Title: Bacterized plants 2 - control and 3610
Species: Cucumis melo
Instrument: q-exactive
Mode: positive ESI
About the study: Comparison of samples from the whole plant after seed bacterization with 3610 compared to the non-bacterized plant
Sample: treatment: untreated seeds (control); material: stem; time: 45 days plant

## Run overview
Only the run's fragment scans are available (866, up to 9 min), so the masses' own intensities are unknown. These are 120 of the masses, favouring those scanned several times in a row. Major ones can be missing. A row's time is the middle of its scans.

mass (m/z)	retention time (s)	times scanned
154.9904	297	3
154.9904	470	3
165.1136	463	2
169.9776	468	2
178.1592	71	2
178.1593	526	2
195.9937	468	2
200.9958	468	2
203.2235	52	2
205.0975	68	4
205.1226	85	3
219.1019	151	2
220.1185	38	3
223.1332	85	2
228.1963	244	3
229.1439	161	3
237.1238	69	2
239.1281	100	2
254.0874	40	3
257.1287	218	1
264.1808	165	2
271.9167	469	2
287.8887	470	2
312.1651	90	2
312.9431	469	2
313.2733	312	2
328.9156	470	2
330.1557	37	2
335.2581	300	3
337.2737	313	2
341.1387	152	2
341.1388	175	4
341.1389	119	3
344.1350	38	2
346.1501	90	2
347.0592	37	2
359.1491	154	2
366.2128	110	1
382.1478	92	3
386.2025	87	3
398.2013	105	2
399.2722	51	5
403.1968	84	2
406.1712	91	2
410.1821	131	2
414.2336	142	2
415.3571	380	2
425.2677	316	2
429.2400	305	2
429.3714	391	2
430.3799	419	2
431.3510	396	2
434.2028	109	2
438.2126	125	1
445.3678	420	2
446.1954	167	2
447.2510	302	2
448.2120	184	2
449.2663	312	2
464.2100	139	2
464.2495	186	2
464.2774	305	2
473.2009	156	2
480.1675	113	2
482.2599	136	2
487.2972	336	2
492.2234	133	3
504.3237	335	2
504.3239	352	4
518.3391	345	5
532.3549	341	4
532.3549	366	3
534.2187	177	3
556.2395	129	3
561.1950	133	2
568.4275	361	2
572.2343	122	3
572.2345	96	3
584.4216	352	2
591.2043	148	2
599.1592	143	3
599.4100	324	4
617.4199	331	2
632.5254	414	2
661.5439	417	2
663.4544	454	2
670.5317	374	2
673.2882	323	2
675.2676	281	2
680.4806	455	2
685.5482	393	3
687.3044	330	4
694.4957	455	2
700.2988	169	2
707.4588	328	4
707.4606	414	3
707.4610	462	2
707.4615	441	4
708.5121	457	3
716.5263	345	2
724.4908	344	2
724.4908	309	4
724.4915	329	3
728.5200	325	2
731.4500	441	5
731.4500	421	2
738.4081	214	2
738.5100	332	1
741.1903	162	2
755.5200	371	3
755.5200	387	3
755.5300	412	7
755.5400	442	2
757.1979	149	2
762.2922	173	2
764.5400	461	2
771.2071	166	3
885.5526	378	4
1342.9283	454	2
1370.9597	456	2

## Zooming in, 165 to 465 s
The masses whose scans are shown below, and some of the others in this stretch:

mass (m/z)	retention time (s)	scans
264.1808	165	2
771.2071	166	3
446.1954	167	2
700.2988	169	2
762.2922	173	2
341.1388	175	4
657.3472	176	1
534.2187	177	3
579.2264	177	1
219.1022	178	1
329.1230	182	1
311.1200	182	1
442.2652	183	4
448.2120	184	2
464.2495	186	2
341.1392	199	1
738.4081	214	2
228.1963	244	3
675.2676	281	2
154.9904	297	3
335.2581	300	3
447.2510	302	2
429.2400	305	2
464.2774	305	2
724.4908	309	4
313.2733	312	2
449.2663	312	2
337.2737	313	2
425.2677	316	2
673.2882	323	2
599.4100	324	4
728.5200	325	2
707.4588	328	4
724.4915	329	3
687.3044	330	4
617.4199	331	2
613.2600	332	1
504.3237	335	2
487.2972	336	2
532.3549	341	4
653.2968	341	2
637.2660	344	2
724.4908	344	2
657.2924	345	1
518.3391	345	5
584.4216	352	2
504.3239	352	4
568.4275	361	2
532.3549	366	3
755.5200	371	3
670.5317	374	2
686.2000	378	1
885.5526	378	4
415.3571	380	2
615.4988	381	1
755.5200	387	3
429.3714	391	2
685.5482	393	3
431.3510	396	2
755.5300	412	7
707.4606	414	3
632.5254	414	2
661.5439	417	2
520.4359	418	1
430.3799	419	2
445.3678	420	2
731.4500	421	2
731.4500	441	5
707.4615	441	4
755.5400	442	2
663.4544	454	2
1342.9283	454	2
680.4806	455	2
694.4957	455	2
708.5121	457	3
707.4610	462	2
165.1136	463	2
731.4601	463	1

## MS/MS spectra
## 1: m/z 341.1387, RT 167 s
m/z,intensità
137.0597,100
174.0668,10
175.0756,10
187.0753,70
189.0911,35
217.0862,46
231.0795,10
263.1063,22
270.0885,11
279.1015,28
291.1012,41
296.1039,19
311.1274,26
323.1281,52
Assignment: Ion formula C20H21O5+; adduct and structure open. Confidence 1.00.
Annotated peaks:
137.0597 C8H9O2+
174.0668 C11H10O2+•
175.0756 C11H11O2+
187.0753 C12H11O2+
189.0911 C12H13O2+
217.0862 C13H13O3+
231.0795 C17H11O+
263.1063 C18H15O2+ (C2H6O3 lost)
270.0885 C16H14O4+•
279.1015 C18H15O3+ (C2H6O2 lost)
291.1012 C19H15O3+
296.1039 C18H16O4+•
311.1274 C19H19O4+ (CH2O lost)
323.1281 C20H19O4+ (H2O lost)

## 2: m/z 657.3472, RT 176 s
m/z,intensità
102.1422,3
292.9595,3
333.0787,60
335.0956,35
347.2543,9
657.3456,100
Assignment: Ion formula probably C31H54NaO13+. Confidence 0.66. Class: Prenol lipids.
Annotated peaks:
333.0787 C11H18NaO10+
335.0956 C11H20NaO10+
347.2543 C20H36NaO3+
657.3456 C31H54NaO13+ (precursor)

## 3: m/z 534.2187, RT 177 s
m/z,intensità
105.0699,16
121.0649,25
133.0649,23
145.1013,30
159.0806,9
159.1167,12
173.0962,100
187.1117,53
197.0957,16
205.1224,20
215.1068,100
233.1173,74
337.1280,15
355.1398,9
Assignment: Ion C23H36NO13+, likely [M+NH4]+ of C23H32O13; structure open. Confidence 1.00.
Annotated peaks:
105.0699 C8H9+
121.0649 C8H9O+
133.0649 C9H9O+
145.1013 C11H13+
159.0806 C11H11O+
159.1167 C12H15+
173.0962 C12H13O+
187.1117 C13H15O+
197.0957 C14H13O+
205.1224 C13H17O2+
215.1068 C14H15O2+
233.1173 C14H17O3+
337.1280 C17H21O7+
355.1398 C17H23O8+

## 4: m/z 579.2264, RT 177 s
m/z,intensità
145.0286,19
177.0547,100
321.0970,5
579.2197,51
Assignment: Formula candidates: C29H39O10S+, score 0.53. If right, neutral C29H38O10S, [M+H]+. Under C29H39O10S+: peaks explained: 321.0970 C16H17O7+, 177.0547 C10H9O3+, 145.0286 C9H5O2+. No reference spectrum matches.

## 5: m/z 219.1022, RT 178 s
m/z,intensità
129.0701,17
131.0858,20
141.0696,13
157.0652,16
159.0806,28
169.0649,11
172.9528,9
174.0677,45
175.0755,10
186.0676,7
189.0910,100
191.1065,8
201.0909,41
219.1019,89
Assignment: Ion formula C13H15O3+; adduct and structure open. Confidence 1.00.
Annotated peaks:
129.0701 C10H9+ (C3H6O3 lost)
131.0858 C10H11+ (C3H4O3 lost)
141.0696 C11H9+ (C2H6O3 lost)
157.0652 C11H9O+ (C2H6O2 lost)
159.0806 C11H11O+ (C2H4O2 lost)
169.0649 C12H9O+
174.0677 C11H10O2+•
175.0755 C11H11O2+ (C2H4O lost)
189.0910 C12H13O2+ (CH2O lost)
191.1065 C12H15O2+ (CO lost)
201.0909 C13H13O2+ (H2O lost)
219.1019 C13H15O3+ (precursor)

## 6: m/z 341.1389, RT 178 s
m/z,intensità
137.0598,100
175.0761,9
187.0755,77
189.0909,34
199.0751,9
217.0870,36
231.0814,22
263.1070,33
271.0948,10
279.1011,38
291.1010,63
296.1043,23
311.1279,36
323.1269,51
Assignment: Ion formula C20H21O5+; adduct and structure open. Confidence 1.00.
Annotated peaks:
137.0598 C8H9O2+
175.0761 C11H11O2+
187.0755 C12H11O2+
189.0909 C12H13O2+
199.0751 C13H11O2+
217.0870 C13H13O3+
231.0814 C17H11O+
263.1070 C18H15O2+ (C2H6O3 lost)
279.1011 C18H15O3+ (C2H6O2 lost)
291.1010 C19H15O3+
296.1043 C18H16O4+•
311.1279 C19H19O4+ (CH2O lost)
323.1269 C20H19O4+ (H2O lost)

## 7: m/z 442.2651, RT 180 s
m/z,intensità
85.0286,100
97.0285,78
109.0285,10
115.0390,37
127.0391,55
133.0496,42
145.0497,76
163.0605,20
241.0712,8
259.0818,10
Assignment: [M+NH4]+ of 2-octoxy-6-[[(2S,3R,4S,5R)-3,4,5-trihydroxyoxan-2-yl]oxymethyl]oxane-3,4,5-triol (C19H36O10); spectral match. CCCCCCCCOC1OC(COC2OCC(O)C(O)C2O)C(O)C(O)C1O A positional isomer or stereoisomer could give the same spectrum. Class: Lipids and lipid-like molecules / Fatty Acyls.
Annotated peaks:
85.0286 C4H5O2+
97.0285 C5H5O2+
109.0285 C6H5O2+
115.0390 C5H7O3+
127.0391 C6H7O3+
133.0496 C5H9O4+
145.0497 C6H9O4+
163.0605 C6H11O5+
241.0712 C11H13O6+

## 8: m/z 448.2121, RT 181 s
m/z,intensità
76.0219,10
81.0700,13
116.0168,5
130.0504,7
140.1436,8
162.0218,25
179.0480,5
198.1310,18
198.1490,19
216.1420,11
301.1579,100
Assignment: Ion C19H34N3O7S+, likely [M+H]+ of C19H33N3O7S; structure open. Confidence 0.94. Class: Carboxylic acids and derivatives.
Candidates for C19H33N3O7S [M+H]+, with the chance of each:
CCCCCCC(CC=O)SCC(NC(=O)CCC(N)C(=O)O)C(=O)NCC(=O)O (0.42)
CCCCCCCC(C=O)SCC(NC(=O)CCC(N)C(=O)O)C(=O)NCC(=O)O (in silico) (0.04)
none of these (0.54)
Annotated peaks:
76.0219 C2H6NS+
81.0700 C6H9+
116.0168 C4H6NOS+
130.0504 C5H8NO3+
140.1436 C9H18N+
162.0218 C5H8NO3S+
179.0480 C5H11N2O3S+
198.1310 C11H20NS+
198.1490 C11H20NO2+
216.1420 C11H22NOS+
301.1579 C14H25N2O3S+

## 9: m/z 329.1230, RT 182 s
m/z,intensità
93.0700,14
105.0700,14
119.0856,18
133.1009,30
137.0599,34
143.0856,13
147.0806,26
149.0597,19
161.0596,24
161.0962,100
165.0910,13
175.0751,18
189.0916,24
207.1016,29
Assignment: Ion C15H21O8+, likely [M+H]+ of C15H20O8; structure open. Confidence 0.83.
Annotated peaks:
93.0700 C7H9+
105.0700 C8H9+
119.0856 C9H11+
133.1009 C10H13+
137.0599 C8H9O2+
143.0856 C11H11+
147.0806 C10H11O+
149.0597 C9H9O2+
161.0596 C10H9O2+
161.0962 C11H13O+
165.0910 C10H13O2+
175.0751 C11H11O2+
189.0916 C12H13O2+
207.1016 C12H15O3+

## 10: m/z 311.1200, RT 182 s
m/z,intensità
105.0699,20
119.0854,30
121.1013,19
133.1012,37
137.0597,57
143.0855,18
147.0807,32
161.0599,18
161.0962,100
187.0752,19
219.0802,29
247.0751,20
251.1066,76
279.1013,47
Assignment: Fragments with one fitting formula: 143.0855 C11H11+, 133.1012 C10H13+, 121.1013 C9H13+, 119.0854 C9H11+, 105.0699 C8H9+. Formula candidates: C18H16FN2O2+, score 0.37. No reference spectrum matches.

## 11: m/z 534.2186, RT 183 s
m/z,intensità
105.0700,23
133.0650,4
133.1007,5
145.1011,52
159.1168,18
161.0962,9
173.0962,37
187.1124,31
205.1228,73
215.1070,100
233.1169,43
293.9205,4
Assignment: Ion C23H36NO13+, likely [M+NH4]+ of C23H32O13; structure open. Confidence 0.95.
Annotated peaks:
105.0700 C8H9+
133.0650 C9H9O+
133.1007 C10H13+
145.1011 C11H13+
159.1168 C12H15+
161.0962 C11H13O+
173.0962 C12H13O+
187.1124 C13H15O+
205.1228 C13H17O2+
215.1070 C14H15O2+
233.1169 C14H17O3+

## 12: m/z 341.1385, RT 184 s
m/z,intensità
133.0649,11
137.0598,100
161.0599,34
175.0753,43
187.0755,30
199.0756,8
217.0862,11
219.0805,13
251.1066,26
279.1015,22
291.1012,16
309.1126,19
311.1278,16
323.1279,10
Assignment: Ion formula C20H21O5+; adduct and structure open. Confidence 1.00.
Annotated peaks:
133.0649 C9H9O+
137.0598 C8H9O2+
161.0599 C10H9O2+
175.0753 C11H11O2+
187.0755 C12H11O2+
199.0756 C13H11O2+
217.0862 C13H13O3+
219.0805 C16H11O+
251.1066 C17H15O2+ (C3H6O3 lost)
279.1015 C18H15O3+ (C2H6O2 lost)
291.1012 C19H15O3+
309.1126 C19H17O4+ (CH4O lost)
311.1278 C19H19O4+ (CH2O lost)
323.1279 C20H19O4+ (H2O lost)

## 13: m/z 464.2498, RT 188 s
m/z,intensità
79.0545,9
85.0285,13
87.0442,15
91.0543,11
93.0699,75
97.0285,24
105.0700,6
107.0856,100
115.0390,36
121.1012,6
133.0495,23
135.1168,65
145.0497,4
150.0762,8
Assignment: Level 3: C21H34O10 | [M+NH4]+ | CC1(C)C2CC=C(COC3OC(COC4OCC(O)(CO)C4O)C(O)C(O)C3O)C1C2 or isomer. Belongs to Lipids and lipid-like molecules > Prenol lipids.
Annotated peaks:
79.0545 C6H7+
85.0285 C4H5O2+
87.0442 C4H7O2+
91.0543 C7H7+
93.0699 C7H9+
97.0285 C5H5O2+
105.0700 C8H9+
107.0856 C8H11+
115.0390 C5H7O3+
133.0495 C5H9O4+
135.1168 C10H15+
145.0497 C6H9O4+
150.0762 C5H12NO4+

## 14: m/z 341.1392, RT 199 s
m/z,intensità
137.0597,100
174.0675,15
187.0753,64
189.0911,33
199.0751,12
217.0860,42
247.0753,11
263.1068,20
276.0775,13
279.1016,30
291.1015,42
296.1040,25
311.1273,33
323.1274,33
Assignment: Ion formula C20H21O5+; adduct and structure open. Confidence 1.00.
Annotated peaks:
137.0597 C8H9O2+
174.0675 C11H10O2+•
187.0753 C12H11O2+
189.0911 C12H13O2+
199.0751 C13H11O2+
217.0860 C13H13O3+
247.0753 C17H11O2+
263.1068 C18H15O2+ (C2H6O3 lost)
276.0775 C18H12O3+•
279.1016 C18H15O3+ (C2H6O2 lost)
291.1015 C19H15O3+
296.1040 C18H16O4+•
311.1273 C19H19O4+ (CH2O lost)
323.1274 C20H19O4+ (H2O lost)

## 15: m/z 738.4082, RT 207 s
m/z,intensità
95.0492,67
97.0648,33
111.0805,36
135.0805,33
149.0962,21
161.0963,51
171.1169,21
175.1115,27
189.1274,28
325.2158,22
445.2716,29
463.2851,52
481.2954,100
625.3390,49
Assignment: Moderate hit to Cucurbitacin B 2-O-beta-D-glucoside, CC(=O)OC(C)(C)C=CC(=O)C(C)(O)C1C(O)CC2(C)C3CC=C4C(CC(OC5OC(CO)C(O)C(O)C5O)C(=O)C4(C)C)C3(C)C(=O)CC12C; C38H56O13 as [M+NH4]+. The formula is firmer than the structure. Compound class: Lipids and lipid-like molecules / Steroids and steroid derivatives.
Annotated peaks:
95.0492 C6H7O+
97.0648 C6H9O+
111.0805 C7H11O+
135.0805 C9H11O+
149.0962 C10H13O+
161.0963 C11H13O+
171.1169 C13H15+
175.1115 C12H15O+
189.1274 C13H17O+
325.2158 C22H29O2+
481.2954 C30H41O5+

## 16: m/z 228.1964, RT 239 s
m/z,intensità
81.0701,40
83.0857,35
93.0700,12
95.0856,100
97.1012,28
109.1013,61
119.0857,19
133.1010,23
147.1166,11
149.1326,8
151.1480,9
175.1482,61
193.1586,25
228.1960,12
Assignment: Ion formula C13H26NO2+; adduct and structure open. Confidence 1.00. Class: Fatty Acyls.
Annotated peaks:
81.0701 C6H9+
83.0857 C6H11+
93.0700 C7H9+
95.0856 C7H11+
97.1012 C7H13+
109.1013 C8H13+
119.0857 C9H11+
133.1010 C10H13+
147.1166 C11H15+
149.1326 C11H17+
151.1480 C11H19+ (C2H7NO2 lost)
175.1482 C13H19+ (2 H2O + NH3 lost)
193.1586 C13H21O+ (H2O + NH3 lost)
228.1960 C13H26NO2+ (precursor)

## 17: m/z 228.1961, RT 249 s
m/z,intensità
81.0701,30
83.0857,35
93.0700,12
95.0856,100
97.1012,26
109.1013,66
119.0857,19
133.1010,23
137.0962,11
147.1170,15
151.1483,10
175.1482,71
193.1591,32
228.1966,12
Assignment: Ion formula C13H26NO2+; adduct and structure open. Confidence 1.00. Class: Fatty Acyls.
Annotated peaks:
81.0701 C6H9+
83.0857 C6H11+
93.0700 C7H9+
95.0856 C7H11+
97.1012 C7H13+
109.1013 C8H13+
119.0857 C9H11+
133.1010 C10H13+
147.1170 C11H15+
151.1483 C11H19+ (C2H7NO2 lost)
175.1482 C13H19+ (2 H2O + NH3 lost)
193.1591 C13H21O+ (H2O + NH3 lost)
228.1966 C13H26NO2+ (precursor)

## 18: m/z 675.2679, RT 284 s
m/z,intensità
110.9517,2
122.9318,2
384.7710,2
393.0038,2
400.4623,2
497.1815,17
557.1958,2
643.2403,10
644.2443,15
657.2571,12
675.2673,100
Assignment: Ion C35H42ClF2N2O7+; neutral C35H41ClF2N2O7, RDBE 15; structure open.
Annotated peaks:
497.1815 C28H28ClF2N2O2+
643.2403 C34H38ClF2N2O6+ (CH4O lost)
644.2443 C34H39ClF2N2O6+•
657.2571 C35H40ClF2N2O6+ (H2O lost)
675.2673 C35H42ClF2N2O7+ (precursor)

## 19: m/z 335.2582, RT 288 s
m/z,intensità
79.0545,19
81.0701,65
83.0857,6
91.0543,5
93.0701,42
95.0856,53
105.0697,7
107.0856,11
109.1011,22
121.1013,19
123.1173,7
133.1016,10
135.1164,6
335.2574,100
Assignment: Ion formula C21H35O3+; adduct and structure open. Confidence 1.00.
Annotated peaks:
79.0545 C6H7+
81.0701 C6H9+
83.0857 C6H11+
91.0543 C7H7+
93.0701 C7H9+
95.0856 C7H11+
105.0697 C8H9+
107.0856 C8H11+
109.1011 C8H13+
121.1013 C9H13+
123.1173 C9H15+
133.1016 C10H13+
135.1164 C10H15+
335.2574 C21H35O3+ (precursor)

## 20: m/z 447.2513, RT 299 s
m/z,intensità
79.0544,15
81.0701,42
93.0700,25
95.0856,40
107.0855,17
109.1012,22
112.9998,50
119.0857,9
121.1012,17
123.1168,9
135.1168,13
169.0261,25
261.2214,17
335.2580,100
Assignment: Ion C22H40O7P+, likely [M+H]+ of C22H39O7P; structure open. Confidence 0.98. Class: Glycerophospholipids.
Candidates for C22H39O7P [M+H]+, with the chance of each:
CCC=CCC=CCC=CCCCCCCCC(=O)OCC(O)COP(=O)(O)OC (in silico) (0.11)
CCC=CCC=CCC=CCCCCCCCC(=O)OC(CO)COP(=O)(O)OC (in silico) (0.04)
none of these (0.85)
Annotated peaks:
79.0544 C6H7+
81.0701 C6H9+
93.0700 C7H9+
95.0856 C7H11+
107.0855 C8H11+
109.1012 C8H13+
112.9998 CH6O4P+
119.0857 C9H11+
121.1012 C9H13+
123.1168 C9H15+
135.1168 C10H15+
169.0261 C4H10O5P+
261.2214 C18H29O+
335.2580 C21H35O3+

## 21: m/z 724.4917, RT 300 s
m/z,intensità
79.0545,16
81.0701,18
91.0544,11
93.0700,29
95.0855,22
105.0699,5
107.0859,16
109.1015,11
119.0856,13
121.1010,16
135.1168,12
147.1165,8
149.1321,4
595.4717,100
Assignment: Ion formula C38H72NNaO8P+; adduct and structure open. Another ion of the same compound would help confirm this. Confidence 0.92.
Annotated peaks:
79.0545 C6H7+
81.0701 C6H9+
91.0544 C7H7+
93.0700 C7H9+
95.0855 C7H11+
105.0699 C8H9+
107.0859 C8H11+
109.1015 C8H13+
119.0856 C9H11+
121.1010 C9H13+
135.1168 C10H15+
147.1165 C11H15+
149.1321 C11H17+

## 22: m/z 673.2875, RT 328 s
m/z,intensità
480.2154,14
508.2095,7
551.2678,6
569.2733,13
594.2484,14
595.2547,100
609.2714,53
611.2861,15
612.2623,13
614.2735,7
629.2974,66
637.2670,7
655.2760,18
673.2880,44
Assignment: Ion C36H41N4O9+, likely [M+H]+ of C36H40N4O9; structure open. Confidence 0.78. Class: Tetrapyrroles and derivatives.
Annotated peaks:
595.2547 C34H35N4O6+ (C2H6O3 lost)
609.2714 C35H37N4O6+ (CH2O2 + H2O lost)
611.2861 C35H39N4O6+ (CH2O3 lost)
629.2974 C35H41N4O7+ (CO2 lost)
637.2670 C36H37N4O7+ (2 H2O lost)
655.2760 C36H39N4O8+ (H2O lost)
673.2880 C36H41N4O9+ (precursor)

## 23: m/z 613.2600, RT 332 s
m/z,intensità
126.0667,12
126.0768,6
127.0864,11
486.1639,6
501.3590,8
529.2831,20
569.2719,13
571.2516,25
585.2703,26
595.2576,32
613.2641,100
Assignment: Mass differences fit CO2 to 569.2719. Fragments with one fitting formula: 127.0864 C6H11N2O+. No formula scored well. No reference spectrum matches.

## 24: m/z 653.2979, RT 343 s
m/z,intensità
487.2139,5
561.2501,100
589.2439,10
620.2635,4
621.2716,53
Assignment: Ion C37H41N4O7+, likely [M+H]+ of C37H40N4O7; structure open. Confidence 0.94. Class: Tetrapyrroles and derivatives.
Candidates for C37H40N4O7 [M+H]+, with the chance of each:
C=Cc1c2[nH]c(c1C)C=C1N=C(C(=C(O)C(=O)OC)C3=NC(=CC4=NC(=C2)C(C)=C4CC)C(C)=C3C(=O)OC)C(CCC(=O)OC)C1C (0.14)
C=Cc1c(C)c2cc3nc(c4c5nc(cc6[nH]c(cc1[nH]2)c(C)c6CC)C(C)=C5C(=O)OC4(OC)C(=O)OC)C(CCC(=O)OC)C3C (0.08)
none of these (0.78)
Annotated peaks:
561.2501 C34H33N4O4+ (C3H8O3 lost)
589.2439 C35H33N4O5+
621.2716 C36H37N4O6+ (CH4O lost)

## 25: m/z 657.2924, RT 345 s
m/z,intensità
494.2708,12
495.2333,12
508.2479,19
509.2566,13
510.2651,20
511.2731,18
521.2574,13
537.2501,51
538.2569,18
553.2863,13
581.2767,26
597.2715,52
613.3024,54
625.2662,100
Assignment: Ion C36H41N4O8+, likely [M+H]+ of C36H40N4O8; structure open. Confidence 0.93. Class: Tetrapyrroles and derivatives.
Annotated peaks:
494.2708 C33H36NO3+
508.2479 C33H34NO4+
510.2651 C33H36NO4+
511.2731 C33H37NO4+•
521.2574 C34H35NO4+•
581.2767 C34H37N4O5+ (C2H4O3 lost)
597.2715 C34H37N4O6+ (C2H4O2 lost)
613.3024 C35H41N4O6+ (CO2 lost)
625.2662 C35H37N4O7+ (CH4O lost)

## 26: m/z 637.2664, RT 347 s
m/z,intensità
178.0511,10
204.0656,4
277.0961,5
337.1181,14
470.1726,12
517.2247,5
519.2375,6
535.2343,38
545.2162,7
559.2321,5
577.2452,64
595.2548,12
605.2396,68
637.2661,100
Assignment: Ion C36H37N4O7+, likely [M+H]+ of C36H36N4O7; structure open. Confidence 0.91. Class: Tetrapyrroles and derivatives.
Annotated peaks:
204.0656 C11H10NO3+
277.0961 C17H13N2O2+
337.1181 C19H17N2O4+
535.2343 C32H31N4O4+
577.2452 C34H33N4O5+ (C2H4O2 lost)
595.2548 C34H35N4O6+ (C2H2O lost)
605.2396 C35H33N4O6+ (CH4O lost)
637.2661 C36H37N4O7+ (precursor)

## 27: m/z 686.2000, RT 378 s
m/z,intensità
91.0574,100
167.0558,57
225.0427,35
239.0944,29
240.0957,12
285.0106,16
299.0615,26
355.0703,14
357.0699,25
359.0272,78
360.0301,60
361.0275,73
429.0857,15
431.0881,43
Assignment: No formula scored well. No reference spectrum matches.

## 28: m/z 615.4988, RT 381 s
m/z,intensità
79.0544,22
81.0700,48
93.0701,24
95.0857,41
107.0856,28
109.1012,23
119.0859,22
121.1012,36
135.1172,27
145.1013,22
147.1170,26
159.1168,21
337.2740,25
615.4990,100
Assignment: Ion formula probably C39H67O5+.
Annotated peaks:
79.0544 C6H7+
81.0700 C6H9+
93.0701 C7H9+
95.0857 C7H11+
107.0856 C8H11+
109.1012 C8H13+
119.0859 C9H11+
121.1012 C9H13+
135.1172 C10H15+
145.1013 C11H13+
147.1170 C11H15+
159.1168 C12H15+
337.2740 C21H37O3+
615.4990 C39H67O5+ (precursor)

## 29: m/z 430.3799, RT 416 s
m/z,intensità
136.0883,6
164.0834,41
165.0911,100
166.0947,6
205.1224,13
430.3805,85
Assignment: Tentative: alpha-Tocopherol (C29H50O2, [M]+), Cc1c(C)c2c(c(C)c1O)CCC(C)(CCCC(C)CCCC(C)CCCC(C)C)O2, or a close isomer. Branching and double-bond position are not determined by this spectrum. Belongs to Lipids and lipid-like molecules > Prenol lipids.
Annotated peaks:
165.0911 C10H13O2+
205.1224 C13H17O2+
430.3805 C29H50O2+ (precursor)

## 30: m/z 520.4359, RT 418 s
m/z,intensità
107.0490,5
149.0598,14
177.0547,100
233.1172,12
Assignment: Ion C32H58NO4+, likely [M+NH4]+ of C32H54O4; structure open. Confidence 0.92.
Annotated peaks:
107.0490 C7H7O+
149.0598 C9H9O2+
177.0547 C10H9O3+
233.1172 C14H17O3+

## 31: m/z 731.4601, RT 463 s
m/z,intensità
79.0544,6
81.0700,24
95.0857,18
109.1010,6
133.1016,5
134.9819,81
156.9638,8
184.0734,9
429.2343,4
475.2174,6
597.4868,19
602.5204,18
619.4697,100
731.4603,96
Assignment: Ion C40H69NaO8P+, likely [M+Na]+ of C40H69O8P; structure open. Confidence 0.90. Class: Glycerophospholipids.
Annotated peaks:
79.0544 C6H7+
81.0700 C6H9+
95.0857 C7H11+
109.1010 C8H13+
133.1016 C10H13+
134.9819 CH5NaO4P+
731.4603 C40H69NaO8P+ (precursor)

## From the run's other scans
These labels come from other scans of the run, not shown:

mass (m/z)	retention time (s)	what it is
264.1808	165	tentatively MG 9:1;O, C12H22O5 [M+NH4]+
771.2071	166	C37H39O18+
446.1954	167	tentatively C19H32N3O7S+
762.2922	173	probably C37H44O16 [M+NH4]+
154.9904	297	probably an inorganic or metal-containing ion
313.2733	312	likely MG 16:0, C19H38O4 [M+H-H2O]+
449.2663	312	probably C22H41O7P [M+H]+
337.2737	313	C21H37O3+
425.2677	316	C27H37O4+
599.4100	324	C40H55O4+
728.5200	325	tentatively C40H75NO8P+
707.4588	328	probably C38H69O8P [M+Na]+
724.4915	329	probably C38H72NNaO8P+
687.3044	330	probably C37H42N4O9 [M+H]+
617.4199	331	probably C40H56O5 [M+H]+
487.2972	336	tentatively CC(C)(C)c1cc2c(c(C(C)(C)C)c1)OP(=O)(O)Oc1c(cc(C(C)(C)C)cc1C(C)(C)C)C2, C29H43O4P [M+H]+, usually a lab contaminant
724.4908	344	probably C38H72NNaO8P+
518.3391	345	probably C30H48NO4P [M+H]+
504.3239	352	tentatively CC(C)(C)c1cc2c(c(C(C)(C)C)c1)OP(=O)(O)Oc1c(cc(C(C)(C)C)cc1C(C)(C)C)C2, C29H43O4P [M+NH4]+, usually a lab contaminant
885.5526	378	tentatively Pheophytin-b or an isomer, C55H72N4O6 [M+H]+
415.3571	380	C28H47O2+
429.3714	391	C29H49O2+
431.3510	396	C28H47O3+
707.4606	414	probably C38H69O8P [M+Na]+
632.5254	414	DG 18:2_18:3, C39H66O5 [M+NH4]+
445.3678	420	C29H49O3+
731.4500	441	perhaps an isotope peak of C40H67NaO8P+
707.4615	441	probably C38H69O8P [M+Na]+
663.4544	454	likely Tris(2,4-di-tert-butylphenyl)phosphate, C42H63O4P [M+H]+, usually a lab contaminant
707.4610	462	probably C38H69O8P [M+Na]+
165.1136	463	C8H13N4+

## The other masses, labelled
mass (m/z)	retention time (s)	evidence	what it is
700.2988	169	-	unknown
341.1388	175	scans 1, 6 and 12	C20H21O5+
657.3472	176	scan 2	tentatively C31H54NaO13+
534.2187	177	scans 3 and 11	probably C23H32O13 [M+NH4]+
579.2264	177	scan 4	unknown
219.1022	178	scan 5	C13H15O3+
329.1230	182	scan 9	probably C15H20O8 [M+H]+
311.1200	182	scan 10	unknown
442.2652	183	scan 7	putatively 2-octoxy-6-[[(2S,3R,4S,5R)-3,4,5-trihydroxyoxan-2-yl]oxymethyl]oxane-3,4,5-triol or an isomer, C19H36O10 [M+NH4]+
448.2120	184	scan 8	probably C19H33N3O7S [M+H]+
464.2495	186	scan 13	tentatively CC1(C)C2CC=C(COC3OC(COC4OCC(O)(CO)C4O)C(O)C(O)C3O)C1C2 or an isomer, C21H34O10 [M+NH4]+
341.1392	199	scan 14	C20H21O5+
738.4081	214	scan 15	tentatively Cucurbitacin B 2-O-beta-D-glucoside or an isomer, C38H56O13 [M+NH4]+
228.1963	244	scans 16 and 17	C13H26NO2+
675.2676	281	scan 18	C35H42ClF2N2O7+
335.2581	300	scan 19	C21H35O3+
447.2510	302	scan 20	probably C22H39O7P [M+H]+
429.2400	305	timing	probably [M+H-H2O]+ of the molecule that gives 447.2510 (C22H39O7P)
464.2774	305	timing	probably [M+NH4]+ of the molecule that gives 447.2510 (C22H39O7P)
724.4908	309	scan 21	probably C38H72NNaO8P+
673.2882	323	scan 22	probably C36H40N4O9 [M+H]+
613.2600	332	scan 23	unknown
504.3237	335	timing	probably [M+NH4]+ of the molecule that gives 487.2972 (C29H43O4P), usually a lab contaminant
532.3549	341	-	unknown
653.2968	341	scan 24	probably C37H40N4O7 [M+H]+
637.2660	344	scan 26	probably C36H36N4O7 [M+H]+
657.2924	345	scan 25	probably C36H40N4O8 [M+H]+
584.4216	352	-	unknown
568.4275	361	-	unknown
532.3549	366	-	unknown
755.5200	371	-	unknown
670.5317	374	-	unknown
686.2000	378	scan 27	unknown
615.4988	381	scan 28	tentatively C39H67O5+
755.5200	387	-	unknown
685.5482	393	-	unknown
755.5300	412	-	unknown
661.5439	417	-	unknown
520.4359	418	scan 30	probably C32H54O4 [M+NH4]+
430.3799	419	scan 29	tentatively alpha-Tocopherol or an isomer, C29H50O2 [M]+
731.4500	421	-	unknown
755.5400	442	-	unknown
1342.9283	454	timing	probably [2M+NH4]+ of the molecule that gives 663.4544 (likely Tris(2,4-di-tert-butylphenyl)phosphate), usually a lab contaminant
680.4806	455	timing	probably [M+NH4]+ of the molecule that gives 663.4544 (likely Tris(2,4-di-tert-butylphenyl)phosphate), usually a lab contaminant
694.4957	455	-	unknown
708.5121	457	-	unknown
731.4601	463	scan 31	probably C40H69O8P [M+Na]+

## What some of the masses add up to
- At 302 s, 3 masses probably come from one molecule, C22H39O7P: 447.2510 [M+H]+, 464.2774 [M+NH4]+ and 429.2400 [M+H-H2O]+.
- At 336 s, 2 masses probably come from one molecule, tentatively CC(C)(C)c1cc2c(c(C(C)(C)C)c1)OP(=O)(O)Oc1c(cc(C(C)(C)C)cc1C(C)(C)C)C2 (C29H43O4P), usually a lab contaminant: 487.2972 [M+H]+ and 504.3237 [M+NH4]+.
- At 454 s, 3 masses probably come from one molecule, likely Tris(2,4-di-tert-butylphenyl)phosphate (C42H63O4P), usually a lab contaminant: 663.4544 [M+H]+, 680.4806 [M+NH4]+ and 1342.9283 [2M+NH4]+.